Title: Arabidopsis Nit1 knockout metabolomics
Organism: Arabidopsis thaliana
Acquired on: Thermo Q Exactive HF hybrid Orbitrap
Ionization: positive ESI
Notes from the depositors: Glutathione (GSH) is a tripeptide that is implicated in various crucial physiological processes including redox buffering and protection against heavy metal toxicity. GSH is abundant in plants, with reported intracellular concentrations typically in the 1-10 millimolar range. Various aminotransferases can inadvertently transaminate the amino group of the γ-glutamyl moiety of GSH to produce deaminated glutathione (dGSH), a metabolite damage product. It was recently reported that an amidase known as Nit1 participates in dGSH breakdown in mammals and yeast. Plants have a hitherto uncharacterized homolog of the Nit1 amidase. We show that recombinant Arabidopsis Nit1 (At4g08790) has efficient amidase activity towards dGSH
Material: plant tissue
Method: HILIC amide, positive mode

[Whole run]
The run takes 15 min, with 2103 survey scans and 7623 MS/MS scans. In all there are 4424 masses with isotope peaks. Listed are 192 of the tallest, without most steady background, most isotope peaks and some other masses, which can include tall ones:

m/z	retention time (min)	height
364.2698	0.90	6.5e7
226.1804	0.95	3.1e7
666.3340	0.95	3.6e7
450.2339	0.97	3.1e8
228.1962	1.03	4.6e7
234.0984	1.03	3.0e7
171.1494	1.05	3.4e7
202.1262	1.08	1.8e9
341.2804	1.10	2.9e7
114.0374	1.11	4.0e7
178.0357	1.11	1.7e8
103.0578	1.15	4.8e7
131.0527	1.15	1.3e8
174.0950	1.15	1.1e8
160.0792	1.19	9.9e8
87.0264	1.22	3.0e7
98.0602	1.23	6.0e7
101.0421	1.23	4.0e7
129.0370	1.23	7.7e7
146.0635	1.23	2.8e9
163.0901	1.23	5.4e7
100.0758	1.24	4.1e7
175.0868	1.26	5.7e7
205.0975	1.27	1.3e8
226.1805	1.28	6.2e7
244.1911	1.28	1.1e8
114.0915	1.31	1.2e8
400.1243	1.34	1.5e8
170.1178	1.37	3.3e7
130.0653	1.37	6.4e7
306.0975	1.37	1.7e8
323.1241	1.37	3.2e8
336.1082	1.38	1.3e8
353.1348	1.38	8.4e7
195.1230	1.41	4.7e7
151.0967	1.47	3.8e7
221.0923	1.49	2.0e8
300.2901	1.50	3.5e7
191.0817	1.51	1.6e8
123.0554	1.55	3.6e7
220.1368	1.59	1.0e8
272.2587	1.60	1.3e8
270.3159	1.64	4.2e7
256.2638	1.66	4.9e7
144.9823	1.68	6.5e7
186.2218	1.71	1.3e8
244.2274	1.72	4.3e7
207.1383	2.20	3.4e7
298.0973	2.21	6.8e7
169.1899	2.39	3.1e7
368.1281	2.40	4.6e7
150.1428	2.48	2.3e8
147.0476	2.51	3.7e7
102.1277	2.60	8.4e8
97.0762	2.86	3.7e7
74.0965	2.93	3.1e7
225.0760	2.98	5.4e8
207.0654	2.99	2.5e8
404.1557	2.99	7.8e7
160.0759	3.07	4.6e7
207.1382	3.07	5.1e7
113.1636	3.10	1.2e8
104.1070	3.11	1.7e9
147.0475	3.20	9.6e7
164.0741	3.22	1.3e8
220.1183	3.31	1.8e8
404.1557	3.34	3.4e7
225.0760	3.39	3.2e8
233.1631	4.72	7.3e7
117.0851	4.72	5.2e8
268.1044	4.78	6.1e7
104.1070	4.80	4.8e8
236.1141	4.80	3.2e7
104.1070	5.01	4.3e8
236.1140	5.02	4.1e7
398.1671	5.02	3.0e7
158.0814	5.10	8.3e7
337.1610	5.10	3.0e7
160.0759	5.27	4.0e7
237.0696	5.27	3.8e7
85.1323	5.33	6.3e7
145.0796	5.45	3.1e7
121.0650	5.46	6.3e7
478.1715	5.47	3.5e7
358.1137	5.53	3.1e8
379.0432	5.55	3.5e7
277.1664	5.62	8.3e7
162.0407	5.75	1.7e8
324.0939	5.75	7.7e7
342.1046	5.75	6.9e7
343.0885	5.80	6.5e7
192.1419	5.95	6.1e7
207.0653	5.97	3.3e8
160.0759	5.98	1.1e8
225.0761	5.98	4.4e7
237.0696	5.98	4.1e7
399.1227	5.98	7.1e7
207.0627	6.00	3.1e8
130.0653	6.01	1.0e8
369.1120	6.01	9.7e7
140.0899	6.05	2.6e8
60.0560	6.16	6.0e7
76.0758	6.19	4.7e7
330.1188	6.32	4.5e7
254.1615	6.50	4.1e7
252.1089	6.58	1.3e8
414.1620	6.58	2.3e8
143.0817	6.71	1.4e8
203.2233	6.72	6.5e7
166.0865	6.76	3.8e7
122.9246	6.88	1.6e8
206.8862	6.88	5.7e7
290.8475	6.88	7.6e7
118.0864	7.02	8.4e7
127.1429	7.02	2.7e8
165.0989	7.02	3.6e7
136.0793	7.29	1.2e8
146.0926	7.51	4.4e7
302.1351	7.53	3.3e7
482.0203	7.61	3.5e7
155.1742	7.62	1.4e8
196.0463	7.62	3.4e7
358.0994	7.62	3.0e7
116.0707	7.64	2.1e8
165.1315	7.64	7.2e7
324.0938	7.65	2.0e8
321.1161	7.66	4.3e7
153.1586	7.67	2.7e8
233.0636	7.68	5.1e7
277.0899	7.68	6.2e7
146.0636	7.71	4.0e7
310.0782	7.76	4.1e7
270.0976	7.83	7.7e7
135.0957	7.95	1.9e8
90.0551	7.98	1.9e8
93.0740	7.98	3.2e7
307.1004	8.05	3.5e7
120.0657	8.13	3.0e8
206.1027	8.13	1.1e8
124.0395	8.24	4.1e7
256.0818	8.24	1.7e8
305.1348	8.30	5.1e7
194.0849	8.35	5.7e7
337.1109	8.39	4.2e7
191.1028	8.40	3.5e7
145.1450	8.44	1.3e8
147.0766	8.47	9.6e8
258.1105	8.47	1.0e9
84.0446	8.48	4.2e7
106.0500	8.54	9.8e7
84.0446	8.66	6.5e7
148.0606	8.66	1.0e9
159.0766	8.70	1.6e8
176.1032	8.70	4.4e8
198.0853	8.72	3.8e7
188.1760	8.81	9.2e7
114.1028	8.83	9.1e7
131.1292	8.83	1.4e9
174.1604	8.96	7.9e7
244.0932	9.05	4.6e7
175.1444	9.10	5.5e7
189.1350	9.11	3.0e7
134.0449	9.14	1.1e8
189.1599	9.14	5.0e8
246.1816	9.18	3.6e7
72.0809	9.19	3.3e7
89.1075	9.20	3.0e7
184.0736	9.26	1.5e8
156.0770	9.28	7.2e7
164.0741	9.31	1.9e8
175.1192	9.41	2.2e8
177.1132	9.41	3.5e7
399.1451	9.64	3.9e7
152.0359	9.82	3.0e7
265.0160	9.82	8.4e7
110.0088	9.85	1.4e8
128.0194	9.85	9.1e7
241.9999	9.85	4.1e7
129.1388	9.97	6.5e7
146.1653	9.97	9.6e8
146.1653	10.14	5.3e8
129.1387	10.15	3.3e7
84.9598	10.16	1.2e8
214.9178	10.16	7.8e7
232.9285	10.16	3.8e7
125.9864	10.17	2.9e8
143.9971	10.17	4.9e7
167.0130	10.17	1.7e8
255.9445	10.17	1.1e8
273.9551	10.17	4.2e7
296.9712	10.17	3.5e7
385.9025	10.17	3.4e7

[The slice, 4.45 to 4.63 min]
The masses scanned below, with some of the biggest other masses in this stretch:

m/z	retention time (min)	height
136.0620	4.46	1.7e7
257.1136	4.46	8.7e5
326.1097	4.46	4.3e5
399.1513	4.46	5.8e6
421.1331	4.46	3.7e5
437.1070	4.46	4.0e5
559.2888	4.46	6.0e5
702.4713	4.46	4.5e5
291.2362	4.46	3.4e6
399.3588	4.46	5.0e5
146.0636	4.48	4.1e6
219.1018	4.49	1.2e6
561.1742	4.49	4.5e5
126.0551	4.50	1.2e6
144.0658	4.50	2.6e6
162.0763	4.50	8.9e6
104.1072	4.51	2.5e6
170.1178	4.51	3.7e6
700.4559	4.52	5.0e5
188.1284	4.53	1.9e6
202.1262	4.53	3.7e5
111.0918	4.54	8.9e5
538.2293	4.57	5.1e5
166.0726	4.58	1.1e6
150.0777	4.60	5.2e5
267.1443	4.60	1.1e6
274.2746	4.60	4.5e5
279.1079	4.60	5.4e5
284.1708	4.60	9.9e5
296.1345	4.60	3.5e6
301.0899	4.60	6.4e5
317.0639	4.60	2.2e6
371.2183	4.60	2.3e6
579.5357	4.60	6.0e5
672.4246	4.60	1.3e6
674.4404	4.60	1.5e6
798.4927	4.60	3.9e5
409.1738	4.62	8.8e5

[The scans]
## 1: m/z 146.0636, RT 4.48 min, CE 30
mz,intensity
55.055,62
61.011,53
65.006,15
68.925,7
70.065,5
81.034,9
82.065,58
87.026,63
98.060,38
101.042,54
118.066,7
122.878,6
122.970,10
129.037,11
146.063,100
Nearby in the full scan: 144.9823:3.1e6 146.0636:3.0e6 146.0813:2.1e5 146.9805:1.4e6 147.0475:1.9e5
Composition C6H12NOS+; not identified further. Class: Sulfoxides.
Annotated peaks: 55.055: C4H7+ (C2H5NOS lost); 61.011: C2H5S+ (C4H7NO lost); 65.006: CH5OS+ (C5H7N lost); 70.065: C4H8N+ (C2H4OS lost); 81.034: C5H5O+; 82.065: C5H8N+ (CH4OS lost); 87.026: C4H7S+ (C2H5NO lost); 98.060: C5H8NO+ (CH4S lost); 101.042: C5H9S+ (CH3NO lost); 129.037: C6H9OS+ (NH3 lost); 146.063: precursor

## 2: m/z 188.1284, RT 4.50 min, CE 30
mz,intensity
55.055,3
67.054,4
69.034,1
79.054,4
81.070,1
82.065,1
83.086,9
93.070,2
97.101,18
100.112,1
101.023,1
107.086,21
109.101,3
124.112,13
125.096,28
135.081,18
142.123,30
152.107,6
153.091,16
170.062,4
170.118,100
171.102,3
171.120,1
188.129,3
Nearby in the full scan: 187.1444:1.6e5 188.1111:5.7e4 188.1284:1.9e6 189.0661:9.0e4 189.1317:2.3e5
Level 3: related to the [M+H]+ ion of Azelaic acid, O=C(O)CCCCCCCC(=O)O, with +HN -O (-0.9840 Da). Ion C9H18NO3+, neutral C9H17NO3. The scaffold is a hypothesis.
Annotated peaks: 55.055: C4H7+; 67.054: C5H7+; 79.054: C6H7+; 81.070: C6H9+; 82.065: C5H8N+; 83.086: C6H11+; 93.070: C7H9+; 97.101: C7H13+ (C2H5NO3 lost); 107.086: C8H11+; 109.101: C8H13+ (CH5NO3 lost); 124.112: C8H14N+ (CH2O2 + H2O lost); 125.096: C8H13O+ (CH5NO2 lost); 135.081: C9H11O+ (2 H2O + NH3 lost); 142.123: C8H16NO+ (CH2O2 lost); 152.107: C9H14NO+ (2 H2O lost); 153.091: C9H13O2+ (H2O + NH3 lost); 170.118: C9H16NO2+ (H2O lost); 171.102: C9H15O3+ (NH3 lost); 188.129: precursor

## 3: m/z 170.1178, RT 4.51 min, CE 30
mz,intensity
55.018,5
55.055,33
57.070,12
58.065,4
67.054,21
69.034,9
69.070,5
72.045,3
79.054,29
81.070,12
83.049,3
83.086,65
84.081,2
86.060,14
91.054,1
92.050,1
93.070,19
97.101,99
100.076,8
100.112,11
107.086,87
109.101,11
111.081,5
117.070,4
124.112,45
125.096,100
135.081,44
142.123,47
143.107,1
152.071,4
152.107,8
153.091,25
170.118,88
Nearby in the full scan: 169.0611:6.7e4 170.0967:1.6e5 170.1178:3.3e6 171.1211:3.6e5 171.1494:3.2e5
Composition C9H16NO2+; not identified further.
Annotated peaks: 55.018: C3H3O+; 55.055: C4H7+; 57.070: C4H9+; 67.054: C5H7+; 69.034: C4H5O+; 69.070: C5H9+; 79.054: C6H7+ (C3H9NO2 lost); 81.070: C6H9+ (C3H7NO2 lost); 83.086: C6H11+ (C3H5NO2 lost); 86.060: C4H8NO+ (C5H8O lost); 93.070: C7H9+ (C2H7NO2 lost); 97.101: C7H13+ (C2H3NO2 lost); 100.076: C5H10NO+ (C4H6O lost); 100.112: C6H14N+ (C3H2O2 lost); 107.086: C8H11+ (CH5NO2 lost); 109.101: C8H13+ (CH3NO2 lost); 111.081: C7H11O+ (C2H5NO lost); 124.112: C8H14N+ (CH2O2 lost); 125.096: C8H13O+ (CH3NO lost); 135.081: C9H11O+ (H2O + NH3 lost); 142.123: C8H16NO+ (CO lost); 152.107: C9H14NO+ (H2O lost); 153.091: C9H13O2+ (NH3 lost); 170.118: precursor

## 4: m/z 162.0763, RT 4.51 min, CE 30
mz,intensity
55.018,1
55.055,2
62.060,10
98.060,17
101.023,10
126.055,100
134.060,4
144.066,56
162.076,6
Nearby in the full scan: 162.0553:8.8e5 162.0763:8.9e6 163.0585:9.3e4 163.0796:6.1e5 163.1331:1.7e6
Likely formula C6H11NO4 ([M+H]+, ion C6H12NO4+).
Chance of each structure for C6H11NO4 [M+H]+: 32% 4-(2-hydroxyethylamino)-4-oxobutanoic acid, O=C(O)CCC(=O)NCCO; 10% 4-(2-aminoethoxy)-4-oxobutanoic acid, NCCOC(=O)CCC(=O)O; 58% not listed
Annotated peaks: 62.060: C2H8NO+; 98.060: C5H8NO+ (CH2O2 + H2O lost); 101.023: C4H5O3+ (C2H7NO lost); 126.055: C6H8NO2+ (2 H2O lost); 144.066: C6H10NO3+ (H2O lost); 162.076: precursor

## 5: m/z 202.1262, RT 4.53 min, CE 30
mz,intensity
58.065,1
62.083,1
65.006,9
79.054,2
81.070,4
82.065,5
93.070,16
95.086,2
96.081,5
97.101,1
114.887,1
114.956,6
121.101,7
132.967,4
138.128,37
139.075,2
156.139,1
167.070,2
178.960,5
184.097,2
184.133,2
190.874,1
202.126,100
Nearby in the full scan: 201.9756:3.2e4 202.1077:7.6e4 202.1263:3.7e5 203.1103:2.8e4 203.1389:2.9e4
9-methanesulfinylnonanenitrile, C[S+]([O-])CCCCCCCCC#N or a close isomer (C10H19NOS, [M+H]+). Class: Sulfoxides.
Chance of each structure for C10H19NOS [M+H]+: 47% 9-methanesulfinylnonanenitrile, C[S+]([O-])CCCCCCCCC#N; 53% not listed
Annotated peaks: 65.006: CH5OS+; 79.054: C6H7+; 81.070: C6H9+; 82.065: C5H8N+; 93.070: C7H9+; 95.086: C7H11+; 96.081: C6H10N+; 121.101: C9H13+; 138.128: C9H16N+ (CH4OS lost); 202.126: precursor

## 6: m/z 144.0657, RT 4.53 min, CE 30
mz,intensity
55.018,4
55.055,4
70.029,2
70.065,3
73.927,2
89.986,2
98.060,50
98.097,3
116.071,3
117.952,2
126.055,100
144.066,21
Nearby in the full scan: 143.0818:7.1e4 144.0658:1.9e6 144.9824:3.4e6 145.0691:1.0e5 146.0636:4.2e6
Comes out with scan 4, and together they fit one molecule, C6H11NO4, as [M+H]+ there and [M+H-H2O]+ here. That would make the ion C6H10NO3+.
Annotated peaks: 55.055: C4H7+ (C2H3NO3 lost); 98.060: C5H8NO+ (CH2O2 lost); 126.055: C6H8NO2+ (H2O lost); 144.066: precursor

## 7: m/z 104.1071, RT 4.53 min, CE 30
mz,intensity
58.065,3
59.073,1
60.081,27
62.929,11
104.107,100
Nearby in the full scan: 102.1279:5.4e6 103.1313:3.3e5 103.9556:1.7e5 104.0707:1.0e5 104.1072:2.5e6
C5H14NO, seen as [M]+; assigned to Choline, C[N+](C)(C)CCO. Class: Organonitrogen compounds.
Chance of each structure for C5H14NO [M]+: 90% Choline, C[N+](C)(C)CCO; 10% not listed
Annotated peaks: 58.065: C3H8N+ dimethyliminium; 60.081: C3H10N+ protonated trimethylamine; 104.107: precursor

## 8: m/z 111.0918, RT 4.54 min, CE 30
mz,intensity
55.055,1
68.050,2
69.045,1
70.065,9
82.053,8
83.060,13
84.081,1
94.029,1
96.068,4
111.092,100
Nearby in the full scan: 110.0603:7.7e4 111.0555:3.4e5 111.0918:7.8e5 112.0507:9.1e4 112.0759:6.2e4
Composition C6H11N2+; not identified further.
Annotated peaks: 55.055: C4H7+ (C2H4N2 lost); 68.050: C4H6N+ (C2H5N lost); 69.045: C3H5N2+ (C3H6 lost); 70.065: C4H8N+ (C2H3N lost); 83.060: C4H7N2+ (C2H4 lost); 84.081: C5H10N+ (HCN lost); 111.092: precursor

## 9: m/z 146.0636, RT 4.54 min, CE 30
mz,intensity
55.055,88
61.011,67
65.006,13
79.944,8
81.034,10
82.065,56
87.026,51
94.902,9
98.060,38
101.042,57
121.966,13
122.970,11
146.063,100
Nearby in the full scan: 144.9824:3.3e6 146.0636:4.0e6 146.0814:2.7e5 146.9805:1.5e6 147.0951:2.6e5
Composition C6H12NOS+; not identified further.
Annotated peaks: 55.055: C4H7+ (C2H5NOS lost); 61.011: C2H5S+ (C4H7NO lost); 65.006: CH5OS+ (C5H7N lost); 81.034: C5H5O+; 82.065: C5H8N+ (CH4OS lost); 87.026: C4H7S+ (C2H5NO lost); 98.060: C5H8NO+ (CH4S lost); 101.042: C5H9S+ (CH3NO lost); 146.063: precursor

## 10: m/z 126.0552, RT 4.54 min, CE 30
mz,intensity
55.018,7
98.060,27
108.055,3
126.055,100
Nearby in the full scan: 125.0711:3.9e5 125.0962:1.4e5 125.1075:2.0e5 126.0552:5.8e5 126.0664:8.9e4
Comes out with scan 4, and the two masses fit one molecule, C6H11NO4, as [M+H]+ there and [M+H-2H2O]+ here. So this ion is probably C6H8NO2+.
Annotated peaks: 55.018: C3H3O+ (C3H5NO lost); 98.060: C5H8NO+ (CO lost); 126.055: precursor

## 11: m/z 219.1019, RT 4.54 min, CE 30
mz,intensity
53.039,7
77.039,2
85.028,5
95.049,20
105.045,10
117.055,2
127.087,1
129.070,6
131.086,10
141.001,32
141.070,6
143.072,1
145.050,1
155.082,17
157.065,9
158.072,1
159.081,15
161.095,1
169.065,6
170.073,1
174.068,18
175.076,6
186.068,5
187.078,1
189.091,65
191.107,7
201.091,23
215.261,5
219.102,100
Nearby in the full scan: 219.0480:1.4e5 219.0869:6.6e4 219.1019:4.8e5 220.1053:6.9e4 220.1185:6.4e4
Composition C13H15O3+; not identified further.
Chance of each structure for C13H16O4 [M+H-H2O]+: 19% COc1cc(C2OCC3COCC32)ccc1O; 6% COc1cc(C23COCC2COC3)ccc1O; 75% not listed
Annotated peaks: 53.039: C4H5+; 85.028: C4H5O2+; 95.049: C6H7O+; 129.070: C10H9+ (C3H6O3 lost); 131.086: C10H11+ (C3H4O3 lost); 141.070: C11H9+ (C2H6O3 lost); 157.065: C11H9O+ (C2H6O2 lost); 159.081: C11H11O+ (C2H4O2 lost); 169.065: C12H9O+; 174.068: C11H10O2+•; 175.076: C11H11O2+ (C2H4O lost); 189.091: C12H13O2+ (CH2O lost); 191.107: C12H15O2+ (CO lost); 201.091: C13H13O2+ (H2O lost); 219.102: precursor

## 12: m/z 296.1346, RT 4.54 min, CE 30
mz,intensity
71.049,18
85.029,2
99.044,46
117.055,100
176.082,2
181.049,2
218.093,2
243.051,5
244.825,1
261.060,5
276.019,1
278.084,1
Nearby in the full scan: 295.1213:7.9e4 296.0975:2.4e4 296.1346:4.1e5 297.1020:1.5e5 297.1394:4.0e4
Likely formula C11H18O8 ([M+NH4]+, ion C11H22NO8+).
Chance of each structure for C11H18O8 [M+NH4]+: 10% Tuliposide A, C=C(CCO)C(=O)OC1OC(CO)C(O)C(O)C1O; 6% CC(=O)CCC(=O)OC1OC(CO)C(O)C(O)C1O (in silico); 84% not listed
Annotated peaks: 71.049: C4H7O+; 99.044: C5H7O2+; 117.055: C5H9O3+

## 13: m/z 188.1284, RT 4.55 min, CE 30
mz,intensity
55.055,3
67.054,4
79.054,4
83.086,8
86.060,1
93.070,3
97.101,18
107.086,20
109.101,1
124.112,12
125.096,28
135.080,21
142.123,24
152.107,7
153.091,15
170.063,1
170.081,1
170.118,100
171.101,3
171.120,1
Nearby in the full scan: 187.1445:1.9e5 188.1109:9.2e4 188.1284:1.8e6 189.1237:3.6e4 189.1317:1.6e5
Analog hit: Azelaic acid | O=C(O)CCCCCCCC(=O)O | [M+H]+ | delta -0.9840 | +HN -O. That gives C9H17NO3 ([M+H]+). Treat the relationship as a lead only.
Annotated peaks: 55.055: C4H7+; 67.054: C5H7+; 79.054: C6H7+; 83.086: C6H11+; 93.070: C7H9+; 97.101: C7H13+ (C2H5NO3 lost); 107.086: C8H11+; 109.101: C8H13+ (CH5NO3 lost); 124.112: C8H14N+ (CH2O2 + H2O lost); 125.096: C8H13O+ (CH5NO2 lost); 135.080: C9H11O+ (2 H2O + NH3 lost); 142.123: C8H16NO+ (CH2O2 lost); 152.107: C9H14NO+ (2 H2O lost); 153.091: C9H13O2+ (H2O + NH3 lost); 170.118: C9H16NO2+ (H2O lost); 171.101: C9H15O3+ (NH3 lost)

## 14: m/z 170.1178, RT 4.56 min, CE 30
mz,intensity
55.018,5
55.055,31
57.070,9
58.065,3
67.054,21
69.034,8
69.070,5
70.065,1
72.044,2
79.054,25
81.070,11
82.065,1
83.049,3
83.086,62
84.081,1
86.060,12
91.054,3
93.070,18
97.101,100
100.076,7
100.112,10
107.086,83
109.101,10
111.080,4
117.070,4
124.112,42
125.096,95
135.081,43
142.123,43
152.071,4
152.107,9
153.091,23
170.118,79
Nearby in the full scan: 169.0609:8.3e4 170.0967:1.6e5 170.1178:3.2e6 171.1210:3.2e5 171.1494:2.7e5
Composition C9H16NO2+; not identified further.
Annotated peaks: 55.018: C3H3O+; 55.055: C4H7+; 57.070: C4H9+; 67.054: C5H7+; 69.034: C4H5O+; 69.070: C5H9+; 79.054: C6H7+ (C3H9NO2 lost); 81.070: C6H9+ (C3H7NO2 lost); 83.086: C6H11+ (C3H5NO2 lost); 86.060: C4H8NO+ (C5H8O lost); 93.070: C7H9+ (C2H7NO2 lost); 97.101: C7H13+ (C2H3NO2 lost); 100.076: C5H10NO+ (C4H6O lost); 100.112: C6H14N+ (C3H2O2 lost); 107.086: C8H11+ (CH5NO2 lost); 109.101: C8H13+ (CH3NO2 lost); 111.080: C7H11O+ (C2H5NO lost); 124.112: C8H14N+ (CH2O2 lost); 125.096: C8H13O+ (CH3NO lost); 135.081: C9H11O+ (H2O + NH3 lost); 142.123: C8H16NO+ (CO lost); 152.107: C9H14NO+ (H2O lost); 153.091: C9H13O2+ (NH3 lost); 170.118: precursor

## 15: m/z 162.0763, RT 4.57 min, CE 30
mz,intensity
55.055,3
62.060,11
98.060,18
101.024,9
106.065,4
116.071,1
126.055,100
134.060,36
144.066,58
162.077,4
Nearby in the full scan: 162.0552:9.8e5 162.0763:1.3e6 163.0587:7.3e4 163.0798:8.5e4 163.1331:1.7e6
Likely formula C6H11NO4 ([M+H]+, ion C6H12NO4+).
Chance of each structure for C6H11NO4 [M+H]+: 10% 4-(2-aminoethoxy)-4-oxobutanoic acid, NCCOC(=O)CCC(=O)O; 7% 4-(2-hydroxyethylamino)-4-oxobutanoic acid, O=C(O)CCC(=O)NCCO; 83% not listed
Annotated peaks: 62.060: C2H8NO+; 98.060: C5H8NO+ (CH2O2 + H2O lost); 101.024: C4H5O3+ (C2H7NO lost); 126.055: C6H8NO2+ (2 H2O lost); 144.066: C6H10NO3+ (H2O lost); 162.077: precursor

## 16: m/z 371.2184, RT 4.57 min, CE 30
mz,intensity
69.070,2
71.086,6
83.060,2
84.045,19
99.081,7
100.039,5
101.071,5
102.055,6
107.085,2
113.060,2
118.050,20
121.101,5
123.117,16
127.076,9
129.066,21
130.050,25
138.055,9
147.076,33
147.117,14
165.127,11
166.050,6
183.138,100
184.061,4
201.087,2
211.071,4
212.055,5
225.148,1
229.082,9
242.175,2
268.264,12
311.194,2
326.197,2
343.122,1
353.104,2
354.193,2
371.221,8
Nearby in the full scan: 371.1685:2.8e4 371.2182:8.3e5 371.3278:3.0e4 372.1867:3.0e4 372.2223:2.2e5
Likely formula C18H30N2O6 ([M+H]+, ion C18H31N2O6+). Class: Carboxylic acids and derivatives.
Annotated peaks: 71.086: C5H11+; 84.045: C4H6NO+; 99.081: C6H11O+; 100.039: C4H6NO2+; 101.071: C4H9N2O+; 102.055: C4H8NO2+; 118.050: C4H8NO3+; 121.101: C9H13+; 123.117: C9H15+; 127.076: C7H11O2+; 129.066: C5H9N2O2+; 130.050: C5H8NO3+; 138.055: C7H8NO2+; 147.076: C5H11N2O3+; 147.117: C11H15+; 165.127: C11H17O+; 166.050: C8H8NO3+; 183.138: C11H19O2+; 212.055: C9H10NO5+; 229.082: C9H13N2O5+; 371.221: precursor

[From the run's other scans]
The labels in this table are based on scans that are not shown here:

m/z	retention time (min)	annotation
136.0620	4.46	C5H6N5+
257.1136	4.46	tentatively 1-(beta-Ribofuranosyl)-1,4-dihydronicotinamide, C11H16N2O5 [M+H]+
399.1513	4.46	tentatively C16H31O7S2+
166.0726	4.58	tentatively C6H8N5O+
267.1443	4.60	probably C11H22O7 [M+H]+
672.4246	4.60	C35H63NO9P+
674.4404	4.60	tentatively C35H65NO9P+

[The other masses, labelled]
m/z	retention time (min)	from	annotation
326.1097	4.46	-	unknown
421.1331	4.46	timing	probably [M+Na]+ of the molecule that gives 399.1513 (tentatively C16H30O7S2)
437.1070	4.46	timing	probably [M+K]+ of the molecule that gives 399.1513 (tentatively C16H30O7S2)
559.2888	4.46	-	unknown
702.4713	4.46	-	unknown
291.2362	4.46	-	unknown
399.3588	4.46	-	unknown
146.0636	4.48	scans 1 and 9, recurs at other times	C6H12NOS+ (perhaps background, or a peak's tail)
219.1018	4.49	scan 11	C13H15O3+
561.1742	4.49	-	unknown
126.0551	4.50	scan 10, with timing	probably [M+H-2H2O]+ of the molecule that gives 162.0763 (C6H11NO4)
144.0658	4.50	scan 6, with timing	probably [M+H-H2O]+ of the molecule that gives 162.0763 (C6H11NO4)
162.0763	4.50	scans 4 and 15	probably C6H11NO4 [M+H]+
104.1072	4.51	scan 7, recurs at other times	Choline, C5H14NO [M]+ (perhaps background, or a peak's tail)
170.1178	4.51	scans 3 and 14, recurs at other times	C9H16NO2+ (perhaps background, or a peak's tail)
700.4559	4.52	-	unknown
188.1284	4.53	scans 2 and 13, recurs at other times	probably C9H17NO3 [M+H]+ (perhaps background, or a peak's tail)
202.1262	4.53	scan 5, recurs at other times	9-methanesulfinylnonanenitrile or an isomer, C10H19NOS [M+H]+ (perhaps background, or a peak's tail)
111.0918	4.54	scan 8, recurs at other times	C6H11N2+ (perhaps background, or a peak's tail)
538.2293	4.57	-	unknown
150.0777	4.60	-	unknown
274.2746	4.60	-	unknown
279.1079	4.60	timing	probably [M+H]+ of the molecule that gives 296.1345 (C11H18O8)
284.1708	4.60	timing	probably [M+NH4]+ of the molecule that gives 267.1443 (C11H22O7)
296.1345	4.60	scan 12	probably C11H18O8 [M+NH4]+
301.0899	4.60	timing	probably [M+Na]+ of the molecule that gives 296.1345 (C11H18O8)
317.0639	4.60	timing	probably [M+K]+ of the molecule that gives 296.1345 (C11H18O8)
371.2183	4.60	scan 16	probably C18H30N2O6 [M+H]+
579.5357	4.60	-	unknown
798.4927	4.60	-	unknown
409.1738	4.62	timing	probably [M+K]+ of the molecule that gives 371.2183 (C18H30N2O6)

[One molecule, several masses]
- At 4.46 min, 3 masses probably come from one molecule, C16H30O7S2: 399.1513 [M+H]+, 421.1331 [M+Na]+ and 437.1070 [M+K]+.
- At 4.50 min, 3 masses probably come from one molecule, C6H11NO4: 162.0763 [M+H]+, 144.0658 [M+H-H2O]+ and 126.0551 [M+H-2H2O]+.
- At 4.60 min, 4 masses probably come from one molecule, C11H18O8: 296.1345 [M+NH4]+, 279.1079 [M+H]+, 301.0899 [M+Na]+ and 317.0639 [M+K]+.
- At 4.60 min, 2 masses probably come from one molecule, C18H30N2O6: 371.2183 [M+H]+ and 409.1738 [M+K]+.
- At 4.60 min, 2 masses probably come from one molecule, C11H22O7: 267.1443 [M+H]+ and 284.1708 [M+NH4]+.